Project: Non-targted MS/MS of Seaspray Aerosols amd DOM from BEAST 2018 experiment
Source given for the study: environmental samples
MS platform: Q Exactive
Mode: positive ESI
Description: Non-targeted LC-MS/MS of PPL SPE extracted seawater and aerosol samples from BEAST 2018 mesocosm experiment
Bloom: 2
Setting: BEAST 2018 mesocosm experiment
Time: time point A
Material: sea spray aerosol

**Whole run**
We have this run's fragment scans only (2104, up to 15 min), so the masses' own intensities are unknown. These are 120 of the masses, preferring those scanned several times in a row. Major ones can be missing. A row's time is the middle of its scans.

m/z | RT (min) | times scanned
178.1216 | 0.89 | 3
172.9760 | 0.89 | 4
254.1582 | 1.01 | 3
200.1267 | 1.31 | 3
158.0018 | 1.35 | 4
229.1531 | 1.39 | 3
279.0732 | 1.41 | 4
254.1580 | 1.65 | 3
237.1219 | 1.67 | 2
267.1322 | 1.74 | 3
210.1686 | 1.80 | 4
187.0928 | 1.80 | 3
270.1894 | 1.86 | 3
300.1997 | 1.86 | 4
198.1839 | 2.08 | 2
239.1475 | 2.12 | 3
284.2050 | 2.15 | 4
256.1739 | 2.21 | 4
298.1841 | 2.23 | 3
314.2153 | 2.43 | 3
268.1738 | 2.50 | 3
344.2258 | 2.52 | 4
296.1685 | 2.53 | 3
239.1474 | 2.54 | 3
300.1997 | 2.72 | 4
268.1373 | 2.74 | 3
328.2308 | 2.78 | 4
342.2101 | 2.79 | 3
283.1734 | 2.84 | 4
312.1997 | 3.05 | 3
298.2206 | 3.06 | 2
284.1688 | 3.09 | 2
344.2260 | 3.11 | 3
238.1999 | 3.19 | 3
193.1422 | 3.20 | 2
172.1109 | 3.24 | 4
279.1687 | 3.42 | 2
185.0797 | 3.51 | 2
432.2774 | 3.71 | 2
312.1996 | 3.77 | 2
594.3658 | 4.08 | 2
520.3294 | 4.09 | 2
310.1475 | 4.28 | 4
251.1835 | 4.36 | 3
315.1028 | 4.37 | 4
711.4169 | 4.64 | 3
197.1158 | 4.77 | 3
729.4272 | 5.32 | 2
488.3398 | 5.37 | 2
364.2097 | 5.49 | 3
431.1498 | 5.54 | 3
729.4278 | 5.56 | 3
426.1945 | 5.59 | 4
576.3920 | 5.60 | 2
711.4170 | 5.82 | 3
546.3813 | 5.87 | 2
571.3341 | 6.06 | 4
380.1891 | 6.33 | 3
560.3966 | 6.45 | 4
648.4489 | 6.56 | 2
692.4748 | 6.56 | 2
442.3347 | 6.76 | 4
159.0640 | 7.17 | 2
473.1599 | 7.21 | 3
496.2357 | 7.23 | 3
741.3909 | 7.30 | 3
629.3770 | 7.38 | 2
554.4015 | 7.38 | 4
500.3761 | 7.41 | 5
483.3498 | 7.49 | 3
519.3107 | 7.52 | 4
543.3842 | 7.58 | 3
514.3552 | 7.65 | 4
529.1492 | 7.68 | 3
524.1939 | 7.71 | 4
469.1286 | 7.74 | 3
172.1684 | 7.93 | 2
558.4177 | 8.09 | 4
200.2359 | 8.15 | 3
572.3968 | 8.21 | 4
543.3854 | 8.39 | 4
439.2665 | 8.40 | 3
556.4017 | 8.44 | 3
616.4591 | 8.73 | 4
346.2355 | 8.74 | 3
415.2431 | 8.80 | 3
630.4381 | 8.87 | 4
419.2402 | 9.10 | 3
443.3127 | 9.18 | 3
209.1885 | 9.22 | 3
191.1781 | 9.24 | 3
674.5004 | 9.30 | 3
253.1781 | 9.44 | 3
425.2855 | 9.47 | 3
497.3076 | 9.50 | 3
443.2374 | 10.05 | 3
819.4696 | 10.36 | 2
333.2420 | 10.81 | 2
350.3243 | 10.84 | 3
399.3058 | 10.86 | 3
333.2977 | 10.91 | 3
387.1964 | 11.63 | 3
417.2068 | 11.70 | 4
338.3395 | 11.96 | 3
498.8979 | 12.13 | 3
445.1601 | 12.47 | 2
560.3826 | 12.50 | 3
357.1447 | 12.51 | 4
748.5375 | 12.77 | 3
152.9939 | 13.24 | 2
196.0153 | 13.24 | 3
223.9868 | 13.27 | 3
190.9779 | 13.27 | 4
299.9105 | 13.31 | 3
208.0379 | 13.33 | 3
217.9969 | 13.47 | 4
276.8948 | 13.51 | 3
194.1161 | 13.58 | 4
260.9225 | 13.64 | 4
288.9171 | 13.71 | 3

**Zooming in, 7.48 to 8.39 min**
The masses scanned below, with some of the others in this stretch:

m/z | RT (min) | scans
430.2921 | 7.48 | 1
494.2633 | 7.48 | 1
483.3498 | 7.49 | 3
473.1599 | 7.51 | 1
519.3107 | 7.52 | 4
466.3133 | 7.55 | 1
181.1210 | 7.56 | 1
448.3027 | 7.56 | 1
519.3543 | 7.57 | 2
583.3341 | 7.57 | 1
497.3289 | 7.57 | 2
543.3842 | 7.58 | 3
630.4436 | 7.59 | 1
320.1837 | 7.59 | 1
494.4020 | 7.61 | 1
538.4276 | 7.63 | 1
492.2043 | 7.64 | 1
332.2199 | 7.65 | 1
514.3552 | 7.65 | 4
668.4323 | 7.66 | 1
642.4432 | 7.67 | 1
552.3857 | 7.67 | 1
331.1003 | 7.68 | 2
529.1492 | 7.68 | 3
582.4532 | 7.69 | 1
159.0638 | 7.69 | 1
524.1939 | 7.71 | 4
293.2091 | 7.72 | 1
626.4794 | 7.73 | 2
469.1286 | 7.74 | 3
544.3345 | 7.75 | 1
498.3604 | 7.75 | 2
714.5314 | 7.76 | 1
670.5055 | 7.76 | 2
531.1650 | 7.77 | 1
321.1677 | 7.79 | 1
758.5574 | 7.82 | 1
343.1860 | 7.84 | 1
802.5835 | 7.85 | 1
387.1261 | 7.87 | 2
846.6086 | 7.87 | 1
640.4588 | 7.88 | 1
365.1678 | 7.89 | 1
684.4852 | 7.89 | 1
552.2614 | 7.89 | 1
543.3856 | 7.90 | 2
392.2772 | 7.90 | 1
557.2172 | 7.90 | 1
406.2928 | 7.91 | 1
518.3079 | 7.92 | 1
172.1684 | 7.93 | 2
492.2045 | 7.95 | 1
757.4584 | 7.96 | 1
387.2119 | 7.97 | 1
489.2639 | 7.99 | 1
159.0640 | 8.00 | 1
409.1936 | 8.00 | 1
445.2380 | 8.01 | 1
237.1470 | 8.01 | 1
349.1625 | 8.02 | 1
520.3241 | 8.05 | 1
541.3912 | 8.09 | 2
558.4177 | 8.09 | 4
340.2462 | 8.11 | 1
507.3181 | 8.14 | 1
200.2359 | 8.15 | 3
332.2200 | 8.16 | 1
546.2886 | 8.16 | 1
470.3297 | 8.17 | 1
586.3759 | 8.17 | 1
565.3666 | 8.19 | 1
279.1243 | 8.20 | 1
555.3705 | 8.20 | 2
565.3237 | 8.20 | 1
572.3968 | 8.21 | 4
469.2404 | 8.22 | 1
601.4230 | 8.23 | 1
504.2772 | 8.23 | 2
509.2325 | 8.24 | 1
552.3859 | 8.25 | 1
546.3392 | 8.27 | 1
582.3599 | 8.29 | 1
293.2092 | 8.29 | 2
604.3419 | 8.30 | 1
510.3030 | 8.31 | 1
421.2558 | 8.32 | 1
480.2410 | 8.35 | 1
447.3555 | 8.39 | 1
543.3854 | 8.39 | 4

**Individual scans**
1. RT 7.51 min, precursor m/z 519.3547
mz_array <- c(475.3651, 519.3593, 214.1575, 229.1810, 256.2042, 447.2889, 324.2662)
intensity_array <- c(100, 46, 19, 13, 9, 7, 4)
Likely formula C33H46N2O3 ([M+H]+, ion C33H47N2O3+).
Peak formulas, by exact mass: 214.1575 C15H20N+; 229.1810 C16H23N+•; 256.2042 C18H26N+; 324.2662 C23H34N+; 475.3651 C32H47N2O+ (loss of CO2); 519.3593 precursor

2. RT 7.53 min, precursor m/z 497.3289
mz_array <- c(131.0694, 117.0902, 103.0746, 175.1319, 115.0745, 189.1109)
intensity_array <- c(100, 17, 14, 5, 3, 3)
Tentative composition C24H49O10+.
Peak formulas, by exact mass: 103.0746 C5H11O2+; 117.0902 C6H13O2+; 131.0694 C6H11O3+; 175.1319 C9H19O3+

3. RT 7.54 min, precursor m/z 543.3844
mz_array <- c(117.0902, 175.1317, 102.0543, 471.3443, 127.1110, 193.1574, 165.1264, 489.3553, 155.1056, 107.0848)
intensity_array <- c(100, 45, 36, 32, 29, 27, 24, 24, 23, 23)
Likely formula C30H54O8 ([M+H]+, ion C30H55O8+). This scan alone may not settle the call.
Peak formulas, by exact mass: 107.0848 C8H11+; 117.0902 C6H13O2+; 127.1110 C8H15O+; 155.1056 C9H15O2+; 165.1264 C11H17O+; 175.1317 C9H19O3+; 193.1574 C13H21O+; 471.3443 C30H47O4+; 489.3553 C30H49O5+ (loss of 3 H2O)

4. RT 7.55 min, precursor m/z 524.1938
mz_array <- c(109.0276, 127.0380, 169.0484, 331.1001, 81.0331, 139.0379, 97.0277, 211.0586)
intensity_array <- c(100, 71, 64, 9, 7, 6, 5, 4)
[M+NH4]+ of C21H30O14; a weak lead is CC(=O)OCC(COC(C)=O)OC1OC(COC(C)=O)C(OC(C)=O)C(OC(C)=O)C1OC(C)=O or something close to it.
Structure candidates for C21H30O14 [M+NH4]+, most likely first: CC(=O)OCC(COC(C)=O)OC1OC(COC(C)=O)C(OC(C)=O)C(OC(C)=O)C1OC(C)=O: 24%; CC(=O)OCC(COC1OC(COC(C)=O)C(OC(C)=O)C(OC(C)=O)C1OC(C)=O)OC(C)=O: 12%; something else: 64%
Peak formulas, by exact mass: 81.0331 C5H5O+; 97.0277 C5H5O2+; 109.0276 C6H5O2+; 127.0380 C6H7O3+; 139.0379 C7H7O3+; 169.0484 C8H9O4+; 211.0586 C10H11O5+; 331.1001 C14H19O9+

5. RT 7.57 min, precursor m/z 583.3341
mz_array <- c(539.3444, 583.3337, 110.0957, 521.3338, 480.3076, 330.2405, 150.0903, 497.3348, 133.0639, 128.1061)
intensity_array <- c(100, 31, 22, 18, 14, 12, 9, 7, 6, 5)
Likely formula C33H46N2O7 ([M+H]+, ion C33H47N2O7+).
Peak formulas, by exact mass: 110.0957 C7H12N+; 128.1061 C7H14NO+; 133.0639 C9H9O+; 150.0903 C9H12NO+; 330.2405 C21H32NO2+; 480.3076 C30H42NO4+; 497.3348 C30H45N2O4+ (loss of C3H2O3); 521.3338 C32H45N2O4+ (loss of CH2O3); 539.3444 C32H47N2O5+ (loss of CO2); 583.3337 precursor

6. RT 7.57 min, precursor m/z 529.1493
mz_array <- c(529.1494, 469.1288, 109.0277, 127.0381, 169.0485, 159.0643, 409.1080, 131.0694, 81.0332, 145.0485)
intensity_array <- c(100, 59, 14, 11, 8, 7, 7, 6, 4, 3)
Appears at about the same time as scan 4, and together they fit one molecule, C21H30O14, as [M+NH4]+ there and [M+Na]+ here. [M+Na]+ of C21H30O14; a weak lead is CC(=O)OCC(COC(C)=O)OC1OC(COC(C)=O)C(OC(C)=O)C(OC(C)=O)C1OC(C)=O or something close to it.
Structure candidates for C21H30O14 [M+Na]+, most likely first: CC(=O)OCC(COC(C)=O)OC1OC(COC(C)=O)C(OC(C)=O)C(OC(C)=O)C1OC(C)=O: 18%; CC(=O)OCC(COC1OC(COC(C)=O)C(OC(C)=O)C(OC(C)=O)C1OC(C)=O)OC(C)=O: 11%; COC1OC(C(OC(C)=O)C(COC(C)=O)OC(C)=O)C(OC(C)=O)C(OC(C)=O)C1OC(C)=O: 10%; Perseitol Heptaacetate, CC(=O)OCC(OC(C)=O)C(OC(C)=O)C(OC(C)=O)C(OC(C)=O)C(COC(C)=O)OC(C)=O: 5%; something else: 56%
Peak formulas, by exact mass: 81.0332 C5H5O+; 109.0277 C6H5O2+; 127.0381 C6H7O3+; 131.0694 C6H11O3+; 145.0485 C6H9O4+; 159.0643 C7H11O4+; 169.0485 C8H9O4+; 409.1080 C17H22NaO10+; 469.1288 C19H26NaO12+ (loss of C2H4O2); 529.1494 precursor

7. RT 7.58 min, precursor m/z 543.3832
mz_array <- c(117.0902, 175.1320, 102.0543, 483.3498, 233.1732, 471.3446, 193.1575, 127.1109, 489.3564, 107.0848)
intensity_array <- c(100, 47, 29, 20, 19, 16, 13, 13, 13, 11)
Low-mass fragments fit 127.1109 C8H15O+, 117.0902 C6H13O2+, 107.0848 C8H11+, 102.0543 C4H8NO2+. No confident formula. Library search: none.

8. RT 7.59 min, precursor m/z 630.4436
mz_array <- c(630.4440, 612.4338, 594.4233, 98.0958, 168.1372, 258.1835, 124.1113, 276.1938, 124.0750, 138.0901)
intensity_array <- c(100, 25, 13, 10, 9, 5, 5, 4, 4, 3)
Likely formula C36H59N3O6 ([M+H]+, ion C36H60N3O6+).
Peak formulas, by exact mass: 98.0958 C6H12N+; 124.0750 C7H10NO+; 124.1113 C8H14N+; 138.0901 C8H12NO+; 168.1372 C10H18NO+; 258.1835 C17H24NO+; 276.1938 C17H26NO2+; 594.4233 C36H56N3O4+ (loss of 2 H2O); 612.4338 C36H58N3O5+ (loss of H2O); 630.4440 precursor

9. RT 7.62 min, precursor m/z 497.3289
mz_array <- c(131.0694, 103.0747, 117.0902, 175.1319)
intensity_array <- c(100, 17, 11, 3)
Tentative composition C24H49O10+.
Peak formulas, by exact mass: 103.0747 C5H11O2+; 117.0902 C6H13O2+; 131.0694 C6H11O3+

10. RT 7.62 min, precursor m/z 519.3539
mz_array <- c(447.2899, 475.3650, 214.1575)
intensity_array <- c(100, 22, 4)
Tentative composition C33H47N2O3+. This scan alone may not settle the call.
Peak formulas, by exact mass: 447.2899 C33H37N+•; 475.3650 C32H47N2O+ (loss of CO2)

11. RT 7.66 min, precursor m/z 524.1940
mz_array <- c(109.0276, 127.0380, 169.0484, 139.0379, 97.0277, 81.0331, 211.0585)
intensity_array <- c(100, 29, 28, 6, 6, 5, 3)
[M+NH4]+ of C21H30O14; a weak lead is CC(=O)OCC(COC(C)=O)OC1OC(COC(C)=O)C(OC(C)=O)C(OC(C)=O)C1OC(C)=O or something close to it. Class: Carboxylic acids and derivatives.
Structure candidates for C21H30O14 [M+NH4]+, most likely first: CC(=O)OCC(COC(C)=O)OC1OC(COC(C)=O)C(OC(C)=O)C(OC(C)=O)C1OC(C)=O: 24%; CC(=O)OCC(COC1OC(COC(C)=O)C(OC(C)=O)C(OC(C)=O)C1OC(C)=O)OC(C)=O: 12%; something else: 64%
Peak formulas, by exact mass: 81.0331 C5H5O+; 97.0277 C5H5O2+; 109.0276 C6H5O2+; 127.0380 C6H7O3+; 139.0379 C7H7O3+; 169.0484 C8H9O4+

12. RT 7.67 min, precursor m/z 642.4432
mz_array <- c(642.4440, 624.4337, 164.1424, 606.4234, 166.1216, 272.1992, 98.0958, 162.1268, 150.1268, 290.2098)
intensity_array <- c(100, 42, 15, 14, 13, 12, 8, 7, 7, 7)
Tentative composition C37H60N3O6+.
Peak formulas, by exact mass: 98.0958 C6H12N+; 150.1268 C10H16N+; 162.1268 C11H16N+; 164.1424 C11H18N+; 166.1216 C10H16NO+; 272.1992 C18H26NO+; 290.2098 C18H28NO2+; 606.4234 C37H56N3O4+ (loss of 2 H2O); 624.4337 C37H58N3O5+ (loss of H2O); 642.4440 precursor

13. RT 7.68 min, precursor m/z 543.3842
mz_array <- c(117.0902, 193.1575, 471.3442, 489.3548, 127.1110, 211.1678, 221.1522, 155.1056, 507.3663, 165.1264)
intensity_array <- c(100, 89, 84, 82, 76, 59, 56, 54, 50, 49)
Tentative composition C30H55O8+. This ion alone may not settle the call.
Peak formulas, by exact mass: 117.0902 C6H13O2+; 127.1110 C8H15O+; 155.1056 C9H15O2+; 165.1264 C11H17O+; 193.1575 C13H21O+; 211.1678 C13H23O2+; 221.1522 C14H21O2+; 471.3442 C30H47O4+; 489.3548 C30H49O5+ (loss of 3 H2O)

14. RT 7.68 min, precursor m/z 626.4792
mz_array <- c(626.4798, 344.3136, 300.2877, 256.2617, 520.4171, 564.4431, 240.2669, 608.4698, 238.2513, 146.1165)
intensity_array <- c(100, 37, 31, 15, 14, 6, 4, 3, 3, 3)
Tentative composition C32H68NO10+.
Structure candidates for C32H67NO10 [M+H]+, most likely first: CCCCCCCCCCCCN(CCOCCOCCO)CCOCCOCCOCCOCCOCCOCCO (in silico): 19%; something else: 81%
Peak formulas, by exact mass: 146.1165 C7H16NO2+; 238.2513 C16H32N+; 240.2669 C16H34N+; 256.2617 C16H34NO+; 300.2877 C18H38NO2+; 344.3136 C20H42NO3+; 520.4171 C28H58NO7+; 564.4431 C30H62NO8+ (loss of C2H6O2); 608.4698 C32H66NO9+ (loss of H2O); 626.4798 precursor

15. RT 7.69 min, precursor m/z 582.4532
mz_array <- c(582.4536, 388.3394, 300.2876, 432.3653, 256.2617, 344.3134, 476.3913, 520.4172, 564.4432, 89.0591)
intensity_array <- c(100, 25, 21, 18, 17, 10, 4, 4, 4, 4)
Neutral losses: H2O to 564.4432. Formula candidates: C30H64NO9+, score 0.83. Top candidate: [M+H]+ of C30H63NO9. Assuming C30H64NO9+: fragments: 564.4432 C30H62NO8+, 520.4172 C28H58NO7+, 476.3913 C26H54NO6+, 432.3653 C24H50NO5+, 388.3394 C22H46NO4+, 344.3134 C20H42NO3+, 300.2876 C18H38NO2+, 256.2617 C16H34NO+, 89.0591 C4H9O2+. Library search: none.

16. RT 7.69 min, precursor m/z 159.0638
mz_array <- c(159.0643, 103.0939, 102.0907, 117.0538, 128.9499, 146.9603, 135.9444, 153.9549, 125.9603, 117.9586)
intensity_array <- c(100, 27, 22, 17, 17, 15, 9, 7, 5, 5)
Reads as inorganic or metal-containing ion. This scan alone may not settle the call.

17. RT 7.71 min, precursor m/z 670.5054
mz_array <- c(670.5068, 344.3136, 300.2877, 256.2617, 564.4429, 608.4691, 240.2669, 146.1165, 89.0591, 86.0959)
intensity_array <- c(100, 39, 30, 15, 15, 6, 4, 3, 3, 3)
Likely formula C34H71NO11 ([M+H]+, ion C34H72NO11+).
Structure candidates for C34H71NO11 [M+H]+, most likely first: CCCCCCCCCCCCN(CCOCCOCCO)CCOCCOCCOCCOCCOCCOCCOCCO (in silico): 19%; something else: 81%
Peak formulas, by exact mass: 86.0959 C5H12N+; 89.0591 C4H9O2+; 146.1165 C7H16NO2+; 240.2669 C16H34N+; 256.2617 C16H34NO+; 300.2877 C18H38NO2+; 344.3136 C20H42NO3+; 564.4429 C30H62NO8+; 608.4691 C32H66NO9+ (loss of C2H6O2); 670.5068 precursor

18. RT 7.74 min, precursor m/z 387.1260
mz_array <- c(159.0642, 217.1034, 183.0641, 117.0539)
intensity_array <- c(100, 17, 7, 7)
Tentative composition C17H23O10+.
Peak formulas, by exact mass: 117.0539 C5H9O3+; 159.0642 C7H11O4+; 183.0641 C9H11O4+

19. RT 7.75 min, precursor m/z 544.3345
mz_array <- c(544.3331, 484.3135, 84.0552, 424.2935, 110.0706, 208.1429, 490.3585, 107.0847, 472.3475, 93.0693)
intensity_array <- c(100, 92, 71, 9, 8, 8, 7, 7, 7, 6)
Tentative composition C30H46N3O6+. The call may need more than this one scan.
Peak formulas, by exact mass: 84.0552 C3H6N3+; 93.0693 C7H9+; 107.0847 C8H11+; 110.0706 C5H8N3+; 208.1429 C11H18N3O+; 424.2935 C26H38N3O2+; 484.3135 C28H42N3O4+ (loss of C2H4O2); 544.3331 precursor

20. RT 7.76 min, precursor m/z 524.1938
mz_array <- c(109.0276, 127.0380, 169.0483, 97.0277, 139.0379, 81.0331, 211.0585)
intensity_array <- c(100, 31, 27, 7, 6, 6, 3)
[M+NH4]+ of C21H30O14; a weak lead is CC(=O)OCC(COC(C)=O)OC1OC(COC(C)=O)C(OC(C)=O)C(OC(C)=O)C1OC(C)=O or something close to it. Class: Carboxylic acids and derivatives.
Structure candidates for C21H30O14 [M+NH4]+, most likely first: CC(=O)OCC(COC(C)=O)OC1OC(COC(C)=O)C(OC(C)=O)C(OC(C)=O)C1OC(C)=O: 24%; CC(=O)OCC(COC1OC(COC(C)=O)C(OC(C)=O)C(OC(C)=O)C1OC(C)=O)OC(C)=O: 12%; something else: 64%
Peak formulas, by exact mass: 81.0331 C5H5O+; 97.0277 C5H5O2+; 109.0276 C6H5O2+; 127.0380 C6H7O3+; 139.0379 C7H7O3+; 169.0483 C8H9O4+

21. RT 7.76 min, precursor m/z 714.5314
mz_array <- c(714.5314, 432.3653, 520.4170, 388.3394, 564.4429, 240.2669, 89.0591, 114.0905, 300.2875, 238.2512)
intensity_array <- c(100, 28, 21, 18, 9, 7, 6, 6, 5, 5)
Tentative composition C36H76NO12+.
Structure candidates for C36H75NO12 [M+H]+, most likely first: CCCCCCCCCCCCN(CCOCCOCCOCCOCCOCCO)CCOCCOCCOCCOCCOCCO (in silico): 16%; something else: 84%
Peak formulas, by exact mass: 89.0591 C4H9O2+; 114.0905 C6H12NO+; 238.2512 C16H32N+; 240.2669 C16H34N+; 300.2875 C18H38NO2+; 388.3394 C22H46NO4+; 432.3653 C24H50NO5+; 520.4170 C28H58NO7+; 564.4429 C30H62NO8+; 714.5314 precursor

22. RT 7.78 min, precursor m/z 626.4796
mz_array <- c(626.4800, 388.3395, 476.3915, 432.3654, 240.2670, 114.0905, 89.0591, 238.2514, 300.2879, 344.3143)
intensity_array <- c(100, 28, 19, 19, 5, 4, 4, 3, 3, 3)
Tentative composition C32H68NO10+. The call may need more than this one scan.
Peak formulas, by exact mass: 89.0591 C4H9O2+; 238.2514 C16H32N+; 240.2670 C16H34N+; 300.2879 C18H38NO2+; 344.3143 C20H42NO3+; 388.3395 C22H46NO4+; 432.3654 C24H50NO5+; 476.3915 C26H54NO6+; 626.4800 precursor

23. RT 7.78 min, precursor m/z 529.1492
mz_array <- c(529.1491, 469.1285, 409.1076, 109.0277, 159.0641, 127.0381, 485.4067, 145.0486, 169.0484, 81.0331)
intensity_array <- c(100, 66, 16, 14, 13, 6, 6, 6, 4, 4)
This mass peaks at the same time as that of scan 4, and together they fit one molecule, C21H30O14, as [M+NH4]+ there and [M+Na]+ here. [M+Na]+ of C21H30O14; a weak lead is CC(=O)OCC(COC(C)=O)OC1OC(COC(C)=O)C(OC(C)=O)C(OC(C)=O)C1OC(C)=O or something close to it.
Structure candidates for C21H30O14 [M+Na]+, most likely first: CC(=O)OCC(COC(C)=O)OC1OC(COC(C)=O)C(OC(C)=O)C(OC(C)=O)C1OC(C)=O: 18%; CC(=O)OCC(COC1OC(COC(C)=O)C(OC(C)=O)C(OC(C)=O)C1OC(C)=O)OC(C)=O: 11%; COC1OC(C(OC(C)=O)C(COC(C)=O)OC(C)=O)C(OC(C)=O)C(OC(C)=O)C1OC(C)=O: 10%; Perseitol Heptaacetate, CC(=O)OCC(OC(C)=O)C(OC(C)=O)C(OC(C)=O)C(OC(C)=O)C(COC(C)=O)OC(C)=O: 5%; something else: 56%
Peak formulas, by exact mass: 81.0331 C5H5O+; 109.0277 C6H5O2+; 127.0381 C6H7O3+; 145.0486 C6H9O4+; 159.0641 C7H11O4+; 169.0484 C8H9O4+; 409.1076 C17H22NaO10+; 469.1285 C19H26NaO12+ (loss of C2H4O2); 529.1491 precursor

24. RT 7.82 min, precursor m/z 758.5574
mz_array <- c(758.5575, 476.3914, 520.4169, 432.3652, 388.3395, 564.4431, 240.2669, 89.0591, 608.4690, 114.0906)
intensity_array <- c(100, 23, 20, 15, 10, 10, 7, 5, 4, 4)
Tentative composition C38H80NO13+.
Structure candidates for C38H79NO13 [M+H]+, most likely first: CCCCCCCCCCCCN(CCOCCOCCOCCOCCO)CCOCCOCCOCCOCCOCCOCCOCCO (in silico): 9%; CCCCCCCCCCCCN(CCOCCOCCOCCOCCOCCO)CCOCCOCCOCCOCCOCCOCCO (in silico): 5%; something else: 86%
Peak formulas, by exact mass: 89.0591 C4H9O2+; 114.0906 C6H12NO+; 240.2669 C16H34N+; 388.3395 C22H46NO4+; 432.3652 C24H50NO5+; 476.3914 C26H54NO6+; 520.4169 C28H58NO7+; 564.4431 C30H62NO8+; 608.4690 C32H66NO9+; 758.5575 precursor

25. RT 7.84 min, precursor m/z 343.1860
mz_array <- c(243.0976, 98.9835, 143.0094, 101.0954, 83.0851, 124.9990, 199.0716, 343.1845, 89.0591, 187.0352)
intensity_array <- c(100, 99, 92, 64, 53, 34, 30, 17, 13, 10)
[M+H]+ of C14H31O7P; a weak lead is bis(2-butoxyethyl) 2-hydroxyethyl phosphate, CCCCOCCOP(=O)(OCCO)OCCOCCCC or something close to it. Class: Organic phosphoric acids and derivatives.
Structure candidates for C14H31O7P [M+H]+, most likely first: bis(2-butoxyethyl) 2-hydroxyethyl phosphate, CCCCOCCOP(=O)(OCCO)OCCOCCCC: 48%; CCCCOCCOCCOP(=O)(O)OCCOCCCC (in silico): 5%; something else: 47%
Peak formulas, by exact mass: 83.0851 C6H11+; 89.0591 C4H9O2+; 98.9835 H4O4P+; 101.0954 C6H13O+; 124.9990 C2H6O4P+; 143.0094 C2H8O5P+; 187.0352 C4H12O6P+; 199.0716 C6H16O5P+; 243.0976 C8H20O6P+; 343.1845 precursor

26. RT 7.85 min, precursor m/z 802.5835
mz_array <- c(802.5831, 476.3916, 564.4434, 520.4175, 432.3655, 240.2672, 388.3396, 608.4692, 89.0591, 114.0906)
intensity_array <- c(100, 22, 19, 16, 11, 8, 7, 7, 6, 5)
Tentative composition C40H84NO14+.
Peak formulas, by exact mass: 89.0591 C4H9O2+; 114.0906 C6H12NO+; 240.2672 C16H34N+; 388.3396 C22H46NO4+; 432.3655 C24H50NO5+; 476.3916 C26H54NO6+; 520.4175 C28H58NO7+; 564.4434 C30H62NO8+; 608.4692 C32H66NO9+; 802.5831 precursor

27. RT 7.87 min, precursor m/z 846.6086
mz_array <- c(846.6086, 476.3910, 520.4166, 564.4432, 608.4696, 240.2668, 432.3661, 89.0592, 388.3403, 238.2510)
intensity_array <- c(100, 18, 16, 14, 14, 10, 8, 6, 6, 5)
Tentative composition C42H88NO15+.
Structure candidates for C42H87NO15 [M+H]+, most likely first: CCCCCCCCCCCCN(CCOCCOCCOCCOCCOCCOCCO)CCOCCOCCOCCOCCOCCOCCOCCO: 41%; something else: 59%
Peak formulas, by exact mass: 89.0592 C4H9O2+; 238.2510 C16H32N+; 240.2668 C16H34N+; 388.3403 C22H46NO4+; 432.3661 C24H50NO5+; 476.3910 C26H54NO6+; 520.4166 C28H58NO7+; 564.4432 C30H62NO8+; 608.4696 C32H66NO9+; 846.6086 precursor

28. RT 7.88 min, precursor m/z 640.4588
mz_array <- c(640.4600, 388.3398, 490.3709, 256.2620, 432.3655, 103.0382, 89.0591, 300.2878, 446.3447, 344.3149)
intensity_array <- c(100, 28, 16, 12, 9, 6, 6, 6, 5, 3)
Tentative composition C32H66NO11+. The call may need more than this one scan.
Peak formulas, by exact mass: 89.0591 C4H9O2+; 103.0382 C4H7O3+; 256.2620 C16H34NO+; 300.2878 C18H38NO2+; 388.3398 C22H46NO4+; 432.3655 C24H50NO5+; 446.3447 C24H48NO6+; 490.3709 C26H52NO7+; 640.4600 precursor

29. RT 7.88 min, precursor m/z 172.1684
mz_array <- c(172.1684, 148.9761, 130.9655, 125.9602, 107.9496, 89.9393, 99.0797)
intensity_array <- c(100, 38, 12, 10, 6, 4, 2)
Tentative composition C10H22NO+.

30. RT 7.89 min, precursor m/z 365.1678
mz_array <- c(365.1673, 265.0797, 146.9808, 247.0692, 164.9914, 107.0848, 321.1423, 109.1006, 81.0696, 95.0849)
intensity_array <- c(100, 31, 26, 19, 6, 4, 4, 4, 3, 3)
Appears at about the same time as scan 25, and together they fit one molecule, C14H31O7P, as [M+H]+ there and [M+Na]+ here. [M+Na]+ of C14H31O7P; best candidate, uncertain: bis(2-butoxyethyl) 2-hydroxyethyl phosphate, CCCCOCCOP(=O)(OCCO)OCCOCCCC. Class: Organic phosphoric acids and derivatives.
Structure candidates for C14H31O7P [M+Na]+, most likely first: bis(2-butoxyethyl) 2-hydroxyethyl phosphate, CCCCOCCOP(=O)(OCCO)OCCOCCCC: 69%; something else: 31%
Peak formulas, by exact mass: 81.0696 C6H9+; 95.0849 C7H11+; 107.0848 C8H11+; 109.1006 C8H13+; 146.9808 C2H5NaO4P+; 164.9914 C2H7NaO5P+; 247.0692 C8H17NaO5P+; 265.0797 C8H19NaO6P+; 321.1423 C12H27NaO6P+ (loss of C2H4O); 365.1673 precursor

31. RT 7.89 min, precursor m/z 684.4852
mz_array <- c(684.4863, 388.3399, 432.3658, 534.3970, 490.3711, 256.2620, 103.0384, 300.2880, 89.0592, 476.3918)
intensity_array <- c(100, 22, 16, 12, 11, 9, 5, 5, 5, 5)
Formula candidates: C34H70NO12+, score 0.72. Assuming C34H70NO12+: assigned ions: 534.3970 C28H56NO8+, 490.3711 C26H52NO7+, 476.3918 C26H54NO6+, 432.3658 C24H50NO5+, 388.3399 C22H46NO4+, 300.2880 C18H38NO2+, 256.2620 C16H34NO+, 103.0384 C4H7O3+, 89.0592 C4H9O2+. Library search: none.

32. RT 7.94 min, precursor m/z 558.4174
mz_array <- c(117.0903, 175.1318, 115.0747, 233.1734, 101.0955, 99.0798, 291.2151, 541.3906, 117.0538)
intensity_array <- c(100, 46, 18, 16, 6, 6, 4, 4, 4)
[M+NH4]+ of C27H56O10; best candidate, uncertain: PPG (9), CC(O)COC(C)COC(C)COC(C)COC(C)COC(C)COC(C)COC(C)COC(C)CO.
Structure candidates for C27H56O10 [M+NH4]+, most likely first: PPG (9), CC(O)COC(C)COC(C)COC(C)COC(C)COC(C)COC(C)COC(C)COC(C)CO: 67%; something else: 33%
Peak formulas, by exact mass: 99.0798 C6H11O+; 101.0955 C6H13O+; 115.0747 C6H11O2+; 117.0903 C6H13O2+; 175.1318 C9H19O3+; 233.1734 C12H25O4+; 291.2151 C15H31O5+

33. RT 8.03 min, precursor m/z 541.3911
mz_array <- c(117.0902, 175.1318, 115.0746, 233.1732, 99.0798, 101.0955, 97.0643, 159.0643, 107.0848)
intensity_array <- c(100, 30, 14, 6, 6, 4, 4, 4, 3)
Elutes with scan 32, and the two masses fit one molecule, C27H56O10, as [M+NH4]+ there and [M+H]+ here. [M+H]+ of C27H56O10; best candidate, uncertain: PPG (9), CC(O)COC(C)COC(C)COC(C)COC(C)COC(C)COC(C)COC(C)COC(C)CO. Class: Organooxygen compounds.
Structure candidates for C27H56O10 [M+H]+, most likely first: PPG (9), CC(O)COC(C)COC(C)COC(C)COC(C)COC(C)COC(C)COC(C)COC(C)CO: 66%; something else: 34%
Peak formulas, by exact mass: 99.0798 C6H11O+; 115.0746 C6H11O2+; 117.0902 C6H13O2+; 175.1318 C9H19O3+; 233.1732 C12H25O4+

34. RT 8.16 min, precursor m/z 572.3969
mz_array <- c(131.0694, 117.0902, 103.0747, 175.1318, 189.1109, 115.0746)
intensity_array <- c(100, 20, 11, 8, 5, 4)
Likely formula C27H54O11 ([M+NH4]+, ion C27H58NO11+). Class: Organooxygen compounds.
Structure candidates for C27H54O11 [M+NH4]+, most likely first: CC(O)COC(C)COC(C)COC(C)COC(C)COC(C)COC(C)COC(C)COC(C)C(=O)O (in silico): 21%; CC(O)COC(C)COC(C)COC(C)C(=O)OC(C)COC(C)COC(C)COC(C)COC(C)CO: 6%; CC(O)COC(C)COC(C)COC(C)COC(C)COC(C)COC(C)COC(C)COCCC(=O)O: 4%; something else: 69%
Peak formulas, by exact mass: 103.0747 C5H11O2+; 117.0902 C6H13O2+; 131.0694 C6H11O3+; 175.1318 C9H19O3+; 189.1109 C9H17O4+

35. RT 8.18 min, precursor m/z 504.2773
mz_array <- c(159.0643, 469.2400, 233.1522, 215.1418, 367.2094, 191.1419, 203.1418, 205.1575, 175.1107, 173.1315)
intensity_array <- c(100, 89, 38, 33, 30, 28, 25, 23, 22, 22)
Likely formula C24H38O10 ([M+NH4]+, ion C24H42NO10+).
Peak formulas, by exact mass: 159.0643 C7H11O4+; 173.1315 C13H17+; 175.1107 C12H15O+; 191.1419 C13H19O+; 203.1418 C14H19O+; 205.1575 C14H21O+; 215.1418 C15H19O+; 233.1522 C15H21O2+; 367.2094 C20H31O6+; 469.2400 C24H37O9+ (loss of H2O + NH3)

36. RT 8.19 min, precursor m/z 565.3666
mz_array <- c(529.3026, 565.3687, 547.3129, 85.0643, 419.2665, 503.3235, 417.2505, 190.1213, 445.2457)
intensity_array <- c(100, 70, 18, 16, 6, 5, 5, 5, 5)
Composition C30H54NaO8+; not identified further. This ion alone may not settle the call. Some main peaks are unassigned, so the spectrum may be mixed.

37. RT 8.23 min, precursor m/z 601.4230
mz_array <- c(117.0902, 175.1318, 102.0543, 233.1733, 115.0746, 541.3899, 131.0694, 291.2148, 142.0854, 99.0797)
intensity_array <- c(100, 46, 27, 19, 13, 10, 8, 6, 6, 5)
Low-mass fragments fit 142.0854 C7H12NO2+, 131.0694 C6H11O3+, 117.0902 C6H13O2+, 115.0746 C6H11O2+, 102.0543 C4H8NO2+, 99.0797 C6H11O+. No confident formula. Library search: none.

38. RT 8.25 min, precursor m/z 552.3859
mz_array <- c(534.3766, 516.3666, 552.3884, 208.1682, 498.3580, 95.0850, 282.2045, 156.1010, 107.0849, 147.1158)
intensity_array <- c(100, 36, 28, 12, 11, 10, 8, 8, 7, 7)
Composition C31H54NO7+; not identified further.
Peak formulas, by exact mass: 95.0850 C7H11+; 107.0849 C8H11+; 147.1158 C11H15+; 156.1010 C8H14NO2+; 208.1682 C13H22NO+; 282.2045 C16H28NO3+; 534.3766 C31H52NO6+ (loss of H2O); 552.3884 precursor

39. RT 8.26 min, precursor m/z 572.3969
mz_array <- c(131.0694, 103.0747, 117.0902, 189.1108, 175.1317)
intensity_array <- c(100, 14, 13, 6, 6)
Likely formula C27H54O11 ([M+NH4]+, ion C27H58NO11+). Class: Organooxygen compounds.
Structure candidates for C27H54O11 [M+NH4]+, most likely first: CC(O)COC(C)COC(C)COC(C)COC(C)COC(C)COC(C)COC(C)COC(C)C(=O)O (in silico): 21%; CC(O)COC(C)COC(C)COC(C)C(=O)OC(C)COC(C)COC(C)COC(C)COC(C)CO: 6%; CC(O)COC(C)COC(C)COC(C)COC(C)COC(C)COC(C)COC(C)COCCC(=O)O: 4%; something else: 69%
Peak formulas, by exact mass: 103.0747 C5H11O2+; 117.0902 C6H13O2+; 131.0694 C6H11O3+; 175.1317 C9H19O3+; 189.1108 C9H17O4+

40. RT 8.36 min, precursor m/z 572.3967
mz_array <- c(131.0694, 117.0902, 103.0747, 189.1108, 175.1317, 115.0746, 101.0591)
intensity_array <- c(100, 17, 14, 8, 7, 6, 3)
Likely formula C27H54O11 ([M+NH4]+, ion C27H58NO11+). Class: Organooxygen compounds.
Structure candidates for C27H54O11 [M+NH4]+, most likely first: CC(O)COC(C)COC(C)COC(C)COC(C)COC(C)COC(C)COC(C)COC(C)C(=O)O (in silico): 21%; CC(O)COC(C)COC(C)COC(C)C(=O)OC(C)COC(C)COC(C)COC(C)COC(C)CO: 6%; CC(O)COC(C)COC(C)COC(C)COC(C)COC(C)COC(C)COC(C)COCCC(=O)O: 4%; something else: 69%
Peak formulas, by exact mass: 103.0747 C5H11O2+; 115.0746 C6H11O2+; 117.0902 C6H13O2+; 131.0694 C6H11O3+; 175.1317 C9H19O3+; 189.1108 C9H17O4+

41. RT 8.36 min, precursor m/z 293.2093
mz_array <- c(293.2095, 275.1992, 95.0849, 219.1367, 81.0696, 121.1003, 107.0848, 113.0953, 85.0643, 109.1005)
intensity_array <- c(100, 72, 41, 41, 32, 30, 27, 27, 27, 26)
Composition C18H29O3+; not identified further.
Peak formulas, by exact mass: 81.0696 C6H9+; 85.0643 C5H9O+; 95.0849 C7H11+; 107.0848 C8H11+; 109.1005 C8H13+; 113.0953 C7H13O+; 121.1003 C9H13+; 219.1367 C14H19O2+ (loss of C4H10O); 275.1992 C18H27O2+ (loss of H2O); 293.2095 precursor

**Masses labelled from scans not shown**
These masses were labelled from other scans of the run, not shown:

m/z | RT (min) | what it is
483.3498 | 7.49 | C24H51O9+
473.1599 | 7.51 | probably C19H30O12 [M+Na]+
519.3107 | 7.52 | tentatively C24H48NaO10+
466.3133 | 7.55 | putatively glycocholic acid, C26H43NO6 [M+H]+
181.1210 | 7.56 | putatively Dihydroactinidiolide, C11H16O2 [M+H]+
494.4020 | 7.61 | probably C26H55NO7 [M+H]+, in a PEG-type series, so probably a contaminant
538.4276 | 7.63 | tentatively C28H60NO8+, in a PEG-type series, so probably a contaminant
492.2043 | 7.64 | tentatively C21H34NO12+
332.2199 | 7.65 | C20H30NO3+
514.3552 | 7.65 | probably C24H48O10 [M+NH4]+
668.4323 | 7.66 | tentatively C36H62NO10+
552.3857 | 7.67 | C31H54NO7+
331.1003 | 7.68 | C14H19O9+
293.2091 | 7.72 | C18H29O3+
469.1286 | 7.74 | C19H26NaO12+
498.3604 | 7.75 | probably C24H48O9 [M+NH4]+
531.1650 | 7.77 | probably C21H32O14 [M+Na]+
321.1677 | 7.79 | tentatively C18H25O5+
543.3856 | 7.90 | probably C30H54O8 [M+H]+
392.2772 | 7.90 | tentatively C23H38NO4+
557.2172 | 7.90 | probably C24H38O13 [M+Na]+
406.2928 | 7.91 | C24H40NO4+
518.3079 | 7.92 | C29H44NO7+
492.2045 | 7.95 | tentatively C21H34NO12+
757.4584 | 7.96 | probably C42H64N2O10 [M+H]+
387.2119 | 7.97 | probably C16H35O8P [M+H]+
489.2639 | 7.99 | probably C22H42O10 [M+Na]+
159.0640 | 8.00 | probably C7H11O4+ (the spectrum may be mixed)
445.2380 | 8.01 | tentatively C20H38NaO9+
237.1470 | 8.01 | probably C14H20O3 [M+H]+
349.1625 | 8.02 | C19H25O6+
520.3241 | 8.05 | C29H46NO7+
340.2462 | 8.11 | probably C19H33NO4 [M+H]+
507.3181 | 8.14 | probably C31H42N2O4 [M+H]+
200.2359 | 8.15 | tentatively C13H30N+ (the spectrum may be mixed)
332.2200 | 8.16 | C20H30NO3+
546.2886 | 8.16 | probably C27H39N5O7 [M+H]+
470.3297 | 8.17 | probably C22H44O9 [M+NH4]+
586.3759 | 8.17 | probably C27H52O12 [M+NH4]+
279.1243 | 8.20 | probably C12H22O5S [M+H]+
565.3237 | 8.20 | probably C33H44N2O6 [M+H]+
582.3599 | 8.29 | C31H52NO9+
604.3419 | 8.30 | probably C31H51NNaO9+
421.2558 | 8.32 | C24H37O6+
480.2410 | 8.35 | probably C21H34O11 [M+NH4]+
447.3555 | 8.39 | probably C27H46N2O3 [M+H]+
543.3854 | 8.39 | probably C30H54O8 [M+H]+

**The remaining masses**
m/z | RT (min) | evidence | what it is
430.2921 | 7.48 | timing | probably [M+H-2H2O]+ of the molecule that gives 466.3133 (putatively glycocholic acid)
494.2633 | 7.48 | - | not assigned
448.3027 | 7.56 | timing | probably [M+H-H2O]+ of the molecule that gives 466.3133 (putatively glycocholic acid)
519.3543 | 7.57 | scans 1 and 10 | probably C33H46N2O3 [M+H]+
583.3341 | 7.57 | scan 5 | probably C33H46N2O7 [M+H]+
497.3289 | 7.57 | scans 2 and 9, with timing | probably [M+H]+ of the molecule that gives 514.3552 (C24H48O10)
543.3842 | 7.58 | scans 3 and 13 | probably C30H54O8 [M+H]+
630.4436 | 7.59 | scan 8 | probably C36H59N3O6 [M+H]+
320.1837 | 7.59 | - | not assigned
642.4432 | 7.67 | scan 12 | tentatively C37H60N3O6+
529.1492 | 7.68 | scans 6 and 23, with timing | probably [M+Na]+ of the molecule that gives 524.1939 (C21H30O14)
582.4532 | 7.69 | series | likely a PEG-type polymer or detergent, in a series with steps of C2H4O
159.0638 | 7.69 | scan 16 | probably an inorganic or metal-containing ion
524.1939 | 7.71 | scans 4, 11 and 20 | tentatively CC(=O)OCC(COC(C)=O)OC1OC(COC(C)=O)C(OC(C)=O)C(OC(C)=O)C1OC(C)=O or an isomer, C21H30O14 [M+NH4]+
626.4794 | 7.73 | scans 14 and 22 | tentatively C32H68NO10+, in a PEG-type series, so probably a contaminant
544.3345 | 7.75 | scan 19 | tentatively C30H46N3O6+
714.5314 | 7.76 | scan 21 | tentatively C36H76NO12+, in a PEG-type series, so probably a contaminant
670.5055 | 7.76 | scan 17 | probably C34H71NO11 [M+H]+, in a PEG-type series, so probably a contaminant
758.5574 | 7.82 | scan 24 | tentatively C38H80NO13+, in a PEG-type series, so probably a contaminant
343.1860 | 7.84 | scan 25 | tentatively bis(2-butoxyethyl) 2-hydroxyethyl phosphate or an isomer, C14H31O7P [M+H]+, usually a lab contaminant
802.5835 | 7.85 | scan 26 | tentatively C40H84NO14+, in a PEG-type series, so probably a contaminant
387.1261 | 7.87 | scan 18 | tentatively C17H23O10+
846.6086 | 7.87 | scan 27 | tentatively C42H88NO15+, in a PEG-type series, so probably a contaminant
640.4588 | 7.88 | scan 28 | tentatively C32H66NO11+
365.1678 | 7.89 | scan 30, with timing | probably [M+Na]+ of the molecule that gives 343.1860 (tentatively bis(2-butoxyethyl) 2-hydroxyethyl phosphate or an isomer), usually a lab contaminant
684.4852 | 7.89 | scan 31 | not assigned
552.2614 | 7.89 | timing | probably [M+NH4]+ of the molecule that gives 557.2172 (C24H38O13)
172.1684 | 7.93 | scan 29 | tentatively C10H22NO+
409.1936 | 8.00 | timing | probably [M+Na]+ of the molecule that gives 387.2119 (C16H35O8P)
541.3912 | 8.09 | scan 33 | tentatively PPG (9), C27H56O10 [M+H]+, usually a lab contaminant
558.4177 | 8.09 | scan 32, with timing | probably [M+NH4]+ of the molecule that gives 541.3912 (tentatively PPG (9)), usually a lab contaminant
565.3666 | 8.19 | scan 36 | probably C30H54NaO8+ (the spectrum may be mixed)
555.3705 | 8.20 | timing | probably [M+H]+ of the molecule that gives 572.3968 (C27H54O11)
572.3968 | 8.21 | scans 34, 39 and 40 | probably C27H54O11 [M+NH4]+
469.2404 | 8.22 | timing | probably [M+H-H2O]+ of the molecule that gives 504.2772 (C24H38O10)
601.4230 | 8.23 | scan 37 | not assigned
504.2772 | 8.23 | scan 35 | probably C24H38O10 [M+NH4]+
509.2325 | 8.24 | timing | probably [M+Na]+ of the molecule that gives 504.2772 (C24H38O10)
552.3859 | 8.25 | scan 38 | C31H54NO7+
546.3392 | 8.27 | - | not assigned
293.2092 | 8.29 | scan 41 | C18H29O3+
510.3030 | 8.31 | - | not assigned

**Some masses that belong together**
- At 7.55 min, 3 masses probably come from one molecule, putatively glycocholic acid (C26H43NO6): 466.3133 [M+H]+, 448.3027 [M+H-H2O]+ and 430.2921 [M+H-2H2O]+.
- At 7.65 min, 2 masses probably come from one molecule, C24H48O10: 514.3552 [M+NH4]+ and 497.3289 [M+H]+.
- At 7.71 min, 2 masses probably come from one molecule, tentatively CC(=O)OCC(COC(C)=O)OC1OC(COC(C)=O)C(OC(C)=O)C(OC(C)=O)C1OC(C)=O or an isomer (C21H30O14): 524.1939 [M+NH4]+ and 529.1492 [M+Na]+.
- At 7.84 min, 2 masses probably come from one molecule, tentatively bis(2-butoxyethyl) 2-hydroxyethyl phosphate or an isomer (C14H31O7P), usually a lab contaminant: 343.1860 [M+H]+ and 365.1678 [M+Na]+.
- At 7.90 min, 2 masses probably come from one molecule, C24H38O13: 557.2172 [M+Na]+ and 552.2614 [M+NH4]+.
- At 7.97 min, 2 masses probably come from one molecule, C16H35O8P: 387.2119 [M+H]+ and 409.1936 [M+Na]+.
- At 8.09 min, 2 masses probably come from one molecule, tentatively PPG (9) (C27H56O10), usually a lab contaminant: 541.3912 [M+H]+ and 558.4177 [M+NH4]+.
- At 8.21 min, 2 masses probably come from one molecule, C27H54O11: 572.3968 [M+NH4]+ and 555.3705 [M+H]+.
- At 8.23 min, 3 masses probably come from one molecule, C24H38O10: 504.2772 [M+NH4]+, 509.2325 [M+Na]+ and 469.2404 [M+H-H2O]+.